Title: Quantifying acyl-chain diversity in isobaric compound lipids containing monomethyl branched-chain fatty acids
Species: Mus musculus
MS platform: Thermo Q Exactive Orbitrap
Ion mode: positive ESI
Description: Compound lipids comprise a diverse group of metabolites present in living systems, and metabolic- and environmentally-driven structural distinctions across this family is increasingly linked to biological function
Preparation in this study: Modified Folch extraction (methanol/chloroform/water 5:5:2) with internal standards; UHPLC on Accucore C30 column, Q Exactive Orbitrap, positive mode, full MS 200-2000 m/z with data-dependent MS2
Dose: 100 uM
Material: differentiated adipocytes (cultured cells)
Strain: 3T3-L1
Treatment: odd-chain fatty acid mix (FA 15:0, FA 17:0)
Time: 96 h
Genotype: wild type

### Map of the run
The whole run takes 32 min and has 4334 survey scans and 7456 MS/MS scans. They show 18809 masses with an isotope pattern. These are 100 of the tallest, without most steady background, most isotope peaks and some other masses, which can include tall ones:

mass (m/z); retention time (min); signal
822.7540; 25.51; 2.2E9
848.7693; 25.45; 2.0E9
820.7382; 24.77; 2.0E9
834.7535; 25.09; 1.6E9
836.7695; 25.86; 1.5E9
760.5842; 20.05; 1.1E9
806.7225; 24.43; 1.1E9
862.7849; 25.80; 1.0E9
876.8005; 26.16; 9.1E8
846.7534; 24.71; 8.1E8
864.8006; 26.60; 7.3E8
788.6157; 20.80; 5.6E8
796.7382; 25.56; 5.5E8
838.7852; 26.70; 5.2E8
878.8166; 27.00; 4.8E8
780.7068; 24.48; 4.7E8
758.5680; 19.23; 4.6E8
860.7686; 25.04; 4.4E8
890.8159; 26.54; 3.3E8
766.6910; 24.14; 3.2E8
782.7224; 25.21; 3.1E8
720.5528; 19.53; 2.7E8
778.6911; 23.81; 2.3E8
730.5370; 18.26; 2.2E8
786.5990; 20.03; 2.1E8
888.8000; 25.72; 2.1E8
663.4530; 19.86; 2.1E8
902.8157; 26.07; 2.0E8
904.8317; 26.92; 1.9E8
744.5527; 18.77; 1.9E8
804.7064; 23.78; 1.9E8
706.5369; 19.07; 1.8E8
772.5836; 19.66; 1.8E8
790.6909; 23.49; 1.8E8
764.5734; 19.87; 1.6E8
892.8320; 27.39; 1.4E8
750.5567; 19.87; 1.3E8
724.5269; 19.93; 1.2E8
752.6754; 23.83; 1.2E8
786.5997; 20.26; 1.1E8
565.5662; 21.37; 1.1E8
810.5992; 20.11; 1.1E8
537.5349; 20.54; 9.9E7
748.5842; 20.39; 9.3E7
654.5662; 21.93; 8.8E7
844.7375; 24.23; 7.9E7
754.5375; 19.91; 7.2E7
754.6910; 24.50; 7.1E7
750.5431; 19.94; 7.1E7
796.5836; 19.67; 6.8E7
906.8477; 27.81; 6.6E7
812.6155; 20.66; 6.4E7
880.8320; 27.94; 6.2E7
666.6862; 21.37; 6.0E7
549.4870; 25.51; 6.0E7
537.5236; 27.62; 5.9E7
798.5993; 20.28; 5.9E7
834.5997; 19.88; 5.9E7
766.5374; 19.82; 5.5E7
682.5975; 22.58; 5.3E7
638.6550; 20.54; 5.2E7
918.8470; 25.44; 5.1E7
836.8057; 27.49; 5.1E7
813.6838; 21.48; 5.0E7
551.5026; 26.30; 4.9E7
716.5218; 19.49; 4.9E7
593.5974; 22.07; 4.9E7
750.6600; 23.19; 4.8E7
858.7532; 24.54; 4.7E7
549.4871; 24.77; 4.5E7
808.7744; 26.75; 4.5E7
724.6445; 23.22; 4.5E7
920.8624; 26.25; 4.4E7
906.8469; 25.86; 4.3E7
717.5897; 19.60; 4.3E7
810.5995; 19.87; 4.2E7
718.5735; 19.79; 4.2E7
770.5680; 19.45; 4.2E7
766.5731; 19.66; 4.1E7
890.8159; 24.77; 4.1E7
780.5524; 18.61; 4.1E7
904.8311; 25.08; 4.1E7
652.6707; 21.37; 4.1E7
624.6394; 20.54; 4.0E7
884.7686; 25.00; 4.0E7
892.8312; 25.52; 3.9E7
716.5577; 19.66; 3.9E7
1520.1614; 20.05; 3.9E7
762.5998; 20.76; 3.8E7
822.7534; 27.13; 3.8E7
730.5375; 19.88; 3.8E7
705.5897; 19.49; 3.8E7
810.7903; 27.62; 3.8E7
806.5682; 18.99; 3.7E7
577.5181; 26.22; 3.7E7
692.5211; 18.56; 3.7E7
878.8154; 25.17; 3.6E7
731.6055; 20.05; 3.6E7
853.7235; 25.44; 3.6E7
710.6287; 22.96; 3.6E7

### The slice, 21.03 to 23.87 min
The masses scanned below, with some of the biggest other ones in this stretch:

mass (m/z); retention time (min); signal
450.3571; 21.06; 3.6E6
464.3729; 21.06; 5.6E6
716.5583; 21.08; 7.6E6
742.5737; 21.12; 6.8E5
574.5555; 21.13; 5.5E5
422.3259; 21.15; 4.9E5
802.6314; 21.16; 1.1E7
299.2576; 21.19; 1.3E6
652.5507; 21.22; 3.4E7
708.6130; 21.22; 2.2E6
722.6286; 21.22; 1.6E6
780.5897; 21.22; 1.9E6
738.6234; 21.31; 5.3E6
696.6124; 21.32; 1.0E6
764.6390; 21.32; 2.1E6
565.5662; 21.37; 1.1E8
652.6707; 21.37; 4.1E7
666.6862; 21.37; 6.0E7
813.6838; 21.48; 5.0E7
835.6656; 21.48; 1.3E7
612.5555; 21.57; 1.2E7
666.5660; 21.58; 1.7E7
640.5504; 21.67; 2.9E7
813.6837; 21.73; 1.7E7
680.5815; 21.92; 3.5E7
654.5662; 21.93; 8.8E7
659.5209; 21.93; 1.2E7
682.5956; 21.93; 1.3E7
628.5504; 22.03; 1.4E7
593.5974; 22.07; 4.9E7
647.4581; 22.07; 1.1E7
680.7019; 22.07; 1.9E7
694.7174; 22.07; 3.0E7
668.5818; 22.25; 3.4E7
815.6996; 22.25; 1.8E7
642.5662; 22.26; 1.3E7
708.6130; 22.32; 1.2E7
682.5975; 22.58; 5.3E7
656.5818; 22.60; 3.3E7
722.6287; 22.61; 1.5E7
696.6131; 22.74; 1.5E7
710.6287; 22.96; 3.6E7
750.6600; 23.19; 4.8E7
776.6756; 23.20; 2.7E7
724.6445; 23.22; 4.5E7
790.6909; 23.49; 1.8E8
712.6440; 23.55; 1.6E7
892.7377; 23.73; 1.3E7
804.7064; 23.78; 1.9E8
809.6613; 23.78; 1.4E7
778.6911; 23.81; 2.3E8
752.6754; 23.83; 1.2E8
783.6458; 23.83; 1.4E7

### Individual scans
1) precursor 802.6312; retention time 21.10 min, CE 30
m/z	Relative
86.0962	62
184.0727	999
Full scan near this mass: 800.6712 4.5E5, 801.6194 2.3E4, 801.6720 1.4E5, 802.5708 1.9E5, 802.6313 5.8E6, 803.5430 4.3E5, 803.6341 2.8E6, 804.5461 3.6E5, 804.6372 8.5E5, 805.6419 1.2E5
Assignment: Assigned product ions: 184.0727 C5H15NO4P+, 86.0962 C5H12N+. Lipid PC 37:1 (C45H88NO8P, [M+H]+); chains and positions are not fixed. Estimated probability 1.00.

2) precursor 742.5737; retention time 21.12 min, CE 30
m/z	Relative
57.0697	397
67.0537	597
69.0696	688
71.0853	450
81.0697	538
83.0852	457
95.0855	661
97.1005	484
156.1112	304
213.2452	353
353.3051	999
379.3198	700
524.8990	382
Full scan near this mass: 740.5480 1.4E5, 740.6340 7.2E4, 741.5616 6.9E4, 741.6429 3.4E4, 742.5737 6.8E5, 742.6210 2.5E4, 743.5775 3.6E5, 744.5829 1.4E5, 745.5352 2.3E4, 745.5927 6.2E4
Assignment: Assigned product ions: 379.3198 C24H43O3+, 353.3051 C22H41O3+, 95.0855 C7H11+, 81.0697 C6H9+, 69.0696 C5H9+, 67.0537 C5H7+. Tentative composition C42H81NO7P+. Estimated probability 0.81.

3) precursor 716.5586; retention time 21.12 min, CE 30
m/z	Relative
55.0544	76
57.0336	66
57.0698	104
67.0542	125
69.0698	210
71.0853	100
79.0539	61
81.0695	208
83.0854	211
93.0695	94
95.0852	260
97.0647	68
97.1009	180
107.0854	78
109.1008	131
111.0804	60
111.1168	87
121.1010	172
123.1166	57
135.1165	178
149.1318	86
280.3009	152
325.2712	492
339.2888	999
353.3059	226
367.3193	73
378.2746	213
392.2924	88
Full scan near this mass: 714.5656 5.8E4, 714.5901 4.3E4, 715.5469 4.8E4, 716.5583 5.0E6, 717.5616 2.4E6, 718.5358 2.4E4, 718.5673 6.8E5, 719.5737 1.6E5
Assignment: Ion C40H79NO7P+, likely [M+H]+ of C40H78NO7P; structure open. Estimated probability 0.93.

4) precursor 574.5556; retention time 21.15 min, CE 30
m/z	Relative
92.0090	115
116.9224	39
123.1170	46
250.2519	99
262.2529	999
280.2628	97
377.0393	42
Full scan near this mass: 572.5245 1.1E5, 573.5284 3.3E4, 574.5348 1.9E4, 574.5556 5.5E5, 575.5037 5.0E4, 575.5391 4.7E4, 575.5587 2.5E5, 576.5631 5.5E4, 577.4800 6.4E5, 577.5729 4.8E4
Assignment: The ion is C38H72NO2+. Estimated probability 1.00.

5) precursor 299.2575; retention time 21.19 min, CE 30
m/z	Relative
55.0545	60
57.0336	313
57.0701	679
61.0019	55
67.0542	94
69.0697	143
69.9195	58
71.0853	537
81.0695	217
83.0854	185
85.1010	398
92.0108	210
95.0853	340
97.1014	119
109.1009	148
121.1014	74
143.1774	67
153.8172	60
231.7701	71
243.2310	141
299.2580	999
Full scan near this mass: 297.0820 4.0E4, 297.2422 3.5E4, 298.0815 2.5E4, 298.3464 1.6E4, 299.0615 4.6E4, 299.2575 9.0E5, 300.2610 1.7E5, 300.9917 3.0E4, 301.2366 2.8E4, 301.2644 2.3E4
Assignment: The ion is C18H35O3+. Estimated probability 1.00. Likely class: Glycerolipids.

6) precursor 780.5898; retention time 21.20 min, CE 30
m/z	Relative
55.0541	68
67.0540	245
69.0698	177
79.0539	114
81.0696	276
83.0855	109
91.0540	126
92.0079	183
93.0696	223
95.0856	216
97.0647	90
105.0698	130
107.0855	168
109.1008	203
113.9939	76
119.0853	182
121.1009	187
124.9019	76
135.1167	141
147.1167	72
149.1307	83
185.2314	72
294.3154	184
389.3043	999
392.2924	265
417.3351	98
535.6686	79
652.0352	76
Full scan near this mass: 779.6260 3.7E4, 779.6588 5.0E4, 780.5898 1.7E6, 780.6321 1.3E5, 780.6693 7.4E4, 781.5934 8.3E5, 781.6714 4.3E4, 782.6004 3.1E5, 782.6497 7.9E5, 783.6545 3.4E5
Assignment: Assigned ions: 392.2924 C20H43NO4P+, 389.3043 C25H41O3+, 81.0696 C6H9+. The ion is C45H83NO7P+. Estimated probability 1.00.

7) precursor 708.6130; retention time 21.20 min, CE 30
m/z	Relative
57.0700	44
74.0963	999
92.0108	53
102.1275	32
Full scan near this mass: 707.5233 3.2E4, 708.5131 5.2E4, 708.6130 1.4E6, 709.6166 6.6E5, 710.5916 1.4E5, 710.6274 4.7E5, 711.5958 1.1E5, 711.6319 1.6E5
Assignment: Formula only (level 4): ion C43H82NO6+; adduct uncertain.

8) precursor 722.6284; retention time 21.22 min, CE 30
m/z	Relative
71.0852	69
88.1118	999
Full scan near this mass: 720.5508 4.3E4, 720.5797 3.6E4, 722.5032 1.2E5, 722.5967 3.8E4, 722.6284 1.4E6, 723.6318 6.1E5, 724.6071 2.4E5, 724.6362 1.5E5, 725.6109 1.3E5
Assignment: The ion is best explained as C44H84NO6+.

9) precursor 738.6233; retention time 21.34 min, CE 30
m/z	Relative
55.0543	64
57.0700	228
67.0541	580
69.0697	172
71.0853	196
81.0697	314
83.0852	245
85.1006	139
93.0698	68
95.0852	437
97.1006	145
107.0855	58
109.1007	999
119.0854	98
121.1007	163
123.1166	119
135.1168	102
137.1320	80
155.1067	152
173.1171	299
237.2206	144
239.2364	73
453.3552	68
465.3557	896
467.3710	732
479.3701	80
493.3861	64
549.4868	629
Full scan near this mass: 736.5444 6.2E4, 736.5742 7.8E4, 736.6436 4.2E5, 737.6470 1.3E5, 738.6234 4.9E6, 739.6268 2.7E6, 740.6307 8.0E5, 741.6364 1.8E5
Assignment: Assigned ions: 467.3710 C28H51O5+, 465.3557 C28H49O5+, 109.1007 C8H13+. The ion is C44H84NO7+. Estimated probability 0.98. Likely class: Glycerolipids.

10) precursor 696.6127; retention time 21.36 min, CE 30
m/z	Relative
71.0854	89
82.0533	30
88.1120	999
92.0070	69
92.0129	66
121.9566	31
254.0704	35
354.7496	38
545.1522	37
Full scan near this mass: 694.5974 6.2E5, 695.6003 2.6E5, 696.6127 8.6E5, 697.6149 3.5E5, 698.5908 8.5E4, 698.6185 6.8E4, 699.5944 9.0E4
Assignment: Formula candidates: C42H82NO6+, score 0.82. Low-mass fragments fit 88.1120 C5H14N+, 71.0854 C5H11+.

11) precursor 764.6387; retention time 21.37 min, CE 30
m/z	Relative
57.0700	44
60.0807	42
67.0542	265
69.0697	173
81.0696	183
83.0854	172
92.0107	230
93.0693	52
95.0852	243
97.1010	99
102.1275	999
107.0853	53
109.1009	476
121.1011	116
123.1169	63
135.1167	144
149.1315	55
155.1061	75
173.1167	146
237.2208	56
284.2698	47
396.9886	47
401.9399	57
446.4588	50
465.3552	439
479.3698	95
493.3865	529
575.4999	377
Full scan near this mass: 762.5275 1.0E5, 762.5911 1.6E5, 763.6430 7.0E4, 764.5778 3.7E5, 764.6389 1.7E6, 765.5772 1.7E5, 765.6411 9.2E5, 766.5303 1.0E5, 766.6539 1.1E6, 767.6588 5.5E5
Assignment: Assigned product ions: 493.3865 C30H53O5+, 109.1009 C8H13+. The ion is C46H86NO7+. Estimated probability 0.94.

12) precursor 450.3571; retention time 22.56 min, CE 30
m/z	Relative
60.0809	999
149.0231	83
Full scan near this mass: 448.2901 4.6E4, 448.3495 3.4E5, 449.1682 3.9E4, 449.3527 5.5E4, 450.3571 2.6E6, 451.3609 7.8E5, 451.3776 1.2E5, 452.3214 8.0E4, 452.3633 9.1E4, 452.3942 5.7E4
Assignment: Assigned ions: 149.0231 C8H5O3+, 60.0809 C3H10N+. The ion is C27H48NO4+. Estimated probability 0.97.

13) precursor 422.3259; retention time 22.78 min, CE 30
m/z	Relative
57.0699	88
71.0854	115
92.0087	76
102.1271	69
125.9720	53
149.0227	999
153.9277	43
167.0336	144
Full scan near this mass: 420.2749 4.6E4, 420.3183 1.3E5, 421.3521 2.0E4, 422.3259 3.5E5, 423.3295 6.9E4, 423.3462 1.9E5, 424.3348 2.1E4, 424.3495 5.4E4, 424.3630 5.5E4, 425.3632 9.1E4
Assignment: Ion C25H44NO4+, likely [M+NH4]+ of C25H40O4; structure open. Estimated probability 0.93.

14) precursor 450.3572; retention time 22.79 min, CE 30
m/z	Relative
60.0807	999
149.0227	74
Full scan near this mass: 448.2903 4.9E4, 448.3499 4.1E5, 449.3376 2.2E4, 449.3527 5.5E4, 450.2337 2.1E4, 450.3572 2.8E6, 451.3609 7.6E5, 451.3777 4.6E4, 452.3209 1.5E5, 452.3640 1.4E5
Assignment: The ion is C27H48NO4+. Estimated probability 0.97.

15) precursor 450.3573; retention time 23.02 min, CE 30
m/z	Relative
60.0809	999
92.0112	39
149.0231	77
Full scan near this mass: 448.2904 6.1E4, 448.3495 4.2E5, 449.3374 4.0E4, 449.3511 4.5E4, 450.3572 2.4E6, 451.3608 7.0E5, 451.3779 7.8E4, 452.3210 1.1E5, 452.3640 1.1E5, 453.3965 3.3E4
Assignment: Fragments: 149.0231 C8H5O3+, 60.0809 C3H10N+. The ion is C27H48NO4+. Estimated probability 0.97.

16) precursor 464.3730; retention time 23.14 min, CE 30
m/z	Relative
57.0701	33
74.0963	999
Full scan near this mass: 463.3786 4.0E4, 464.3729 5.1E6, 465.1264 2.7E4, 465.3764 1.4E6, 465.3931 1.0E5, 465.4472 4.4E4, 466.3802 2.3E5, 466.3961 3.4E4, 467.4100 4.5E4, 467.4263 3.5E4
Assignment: Tentative composition C28H50NO4+. Estimated probability 0.78.

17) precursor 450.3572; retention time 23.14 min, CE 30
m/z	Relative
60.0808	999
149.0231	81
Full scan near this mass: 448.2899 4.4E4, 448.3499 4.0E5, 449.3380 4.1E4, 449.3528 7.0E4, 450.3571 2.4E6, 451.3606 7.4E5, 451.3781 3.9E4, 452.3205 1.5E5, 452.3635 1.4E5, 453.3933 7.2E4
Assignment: The ion is C27H48NO4+. Estimated probability 0.97.

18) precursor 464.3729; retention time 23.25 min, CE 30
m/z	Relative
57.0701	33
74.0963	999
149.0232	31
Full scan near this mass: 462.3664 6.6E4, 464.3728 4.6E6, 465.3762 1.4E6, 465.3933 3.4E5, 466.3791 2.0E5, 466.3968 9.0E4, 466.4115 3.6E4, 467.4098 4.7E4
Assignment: Tentative composition C28H50NO4+. Estimated probability 0.78.

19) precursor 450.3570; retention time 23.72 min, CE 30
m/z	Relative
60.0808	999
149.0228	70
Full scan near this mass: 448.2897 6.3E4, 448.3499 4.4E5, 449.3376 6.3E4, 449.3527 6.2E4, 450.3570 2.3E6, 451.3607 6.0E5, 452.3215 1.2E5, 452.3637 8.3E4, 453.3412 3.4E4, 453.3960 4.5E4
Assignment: The ion is C27H48NO4+. A better scan would help confirm this. Estimated probability 0.95.

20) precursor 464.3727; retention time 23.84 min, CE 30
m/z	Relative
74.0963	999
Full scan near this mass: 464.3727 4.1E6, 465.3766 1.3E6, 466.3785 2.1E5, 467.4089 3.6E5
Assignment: Tentative composition C28H50NO4+. Estimated probability 0.78.

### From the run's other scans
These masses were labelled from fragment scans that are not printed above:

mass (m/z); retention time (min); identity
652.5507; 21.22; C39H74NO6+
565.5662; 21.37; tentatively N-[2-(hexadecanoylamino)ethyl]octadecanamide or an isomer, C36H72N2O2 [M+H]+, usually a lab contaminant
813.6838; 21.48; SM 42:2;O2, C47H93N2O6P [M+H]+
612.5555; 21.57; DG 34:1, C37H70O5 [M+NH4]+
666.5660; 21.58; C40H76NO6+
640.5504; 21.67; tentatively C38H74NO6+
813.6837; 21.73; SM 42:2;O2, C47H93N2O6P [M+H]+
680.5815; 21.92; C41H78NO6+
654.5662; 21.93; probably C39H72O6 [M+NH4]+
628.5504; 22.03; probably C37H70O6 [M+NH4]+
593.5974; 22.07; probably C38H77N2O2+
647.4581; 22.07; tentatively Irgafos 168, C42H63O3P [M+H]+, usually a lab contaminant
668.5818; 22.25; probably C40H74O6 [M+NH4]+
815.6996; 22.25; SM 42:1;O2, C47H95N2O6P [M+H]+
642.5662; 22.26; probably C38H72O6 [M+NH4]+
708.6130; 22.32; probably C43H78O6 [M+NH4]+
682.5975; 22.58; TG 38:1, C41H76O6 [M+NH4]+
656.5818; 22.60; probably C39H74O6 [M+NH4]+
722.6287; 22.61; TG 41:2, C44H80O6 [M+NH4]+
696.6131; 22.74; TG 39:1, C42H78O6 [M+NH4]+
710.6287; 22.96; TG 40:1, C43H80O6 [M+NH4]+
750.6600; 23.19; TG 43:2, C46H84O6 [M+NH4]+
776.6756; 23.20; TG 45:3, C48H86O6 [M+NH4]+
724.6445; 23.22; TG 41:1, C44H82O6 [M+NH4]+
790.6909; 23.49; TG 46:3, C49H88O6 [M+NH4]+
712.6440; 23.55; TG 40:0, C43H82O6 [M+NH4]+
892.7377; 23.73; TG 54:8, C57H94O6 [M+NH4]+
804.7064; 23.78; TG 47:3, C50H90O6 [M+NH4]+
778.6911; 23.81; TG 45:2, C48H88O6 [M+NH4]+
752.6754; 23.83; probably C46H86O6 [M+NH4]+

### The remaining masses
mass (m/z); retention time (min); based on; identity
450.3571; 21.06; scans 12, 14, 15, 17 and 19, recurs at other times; C27H48NO4+ (perhaps background, or a peak's tail)
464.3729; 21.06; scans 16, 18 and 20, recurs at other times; tentatively C28H50NO4+ (perhaps background, or a peak's tail)
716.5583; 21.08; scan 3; probably C40H78NO7P [M+H]+
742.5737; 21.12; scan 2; tentatively C42H81NO7P+
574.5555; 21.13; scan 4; C38H72NO2+
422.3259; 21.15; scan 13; probably C25H40O4 [M+NH4]+
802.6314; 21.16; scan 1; PC 37:1, C45H88NO8P [M+H]+
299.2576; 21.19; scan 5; C18H35O3+
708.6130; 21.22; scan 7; C43H82NO6+
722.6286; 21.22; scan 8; C44H84NO6+
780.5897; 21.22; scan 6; C45H83NO7P+
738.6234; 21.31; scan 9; C44H84NO7+
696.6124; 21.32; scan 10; unknown
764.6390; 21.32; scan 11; C46H86NO7+
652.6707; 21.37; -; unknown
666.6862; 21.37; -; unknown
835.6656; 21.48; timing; probably [M+Na]+ of the molecule that gives 813.6838 (SM 42:2;O2)
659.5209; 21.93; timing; probably [M+Na]+ of the molecule that gives 654.5662 (C39H72O6)
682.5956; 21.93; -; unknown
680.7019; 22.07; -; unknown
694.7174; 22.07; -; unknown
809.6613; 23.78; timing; probably [M+Na]+ of the molecule that gives 804.7064 (TG 47:3)
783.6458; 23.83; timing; probably [M+Na]+ of the molecule that gives 778.6911 (TG 45:2)

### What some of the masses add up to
- At 21.48 min, 2 masses probably come from one molecule, SM 42:2;O2 (C47H93N2O6P): 813.6838 [M+H]+ and 835.6656 [M+Na]+.
- At 21.93 min, 2 masses probably come from one molecule, C39H72O6: 654.5662 [M+NH4]+ and 659.5209 [M+Na]+.
- At 23.78 min, 2 masses probably come from one molecule, TG 47:3 (C50H90O6): 804.7064 [M+NH4]+ and 809.6613 [M+Na]+.
- At 23.81 min, 2 masses probably come from one molecule, TG 45:2 (C48H88O6): 778.6911 [M+NH4]+ and 783.6458 [M+Na]+.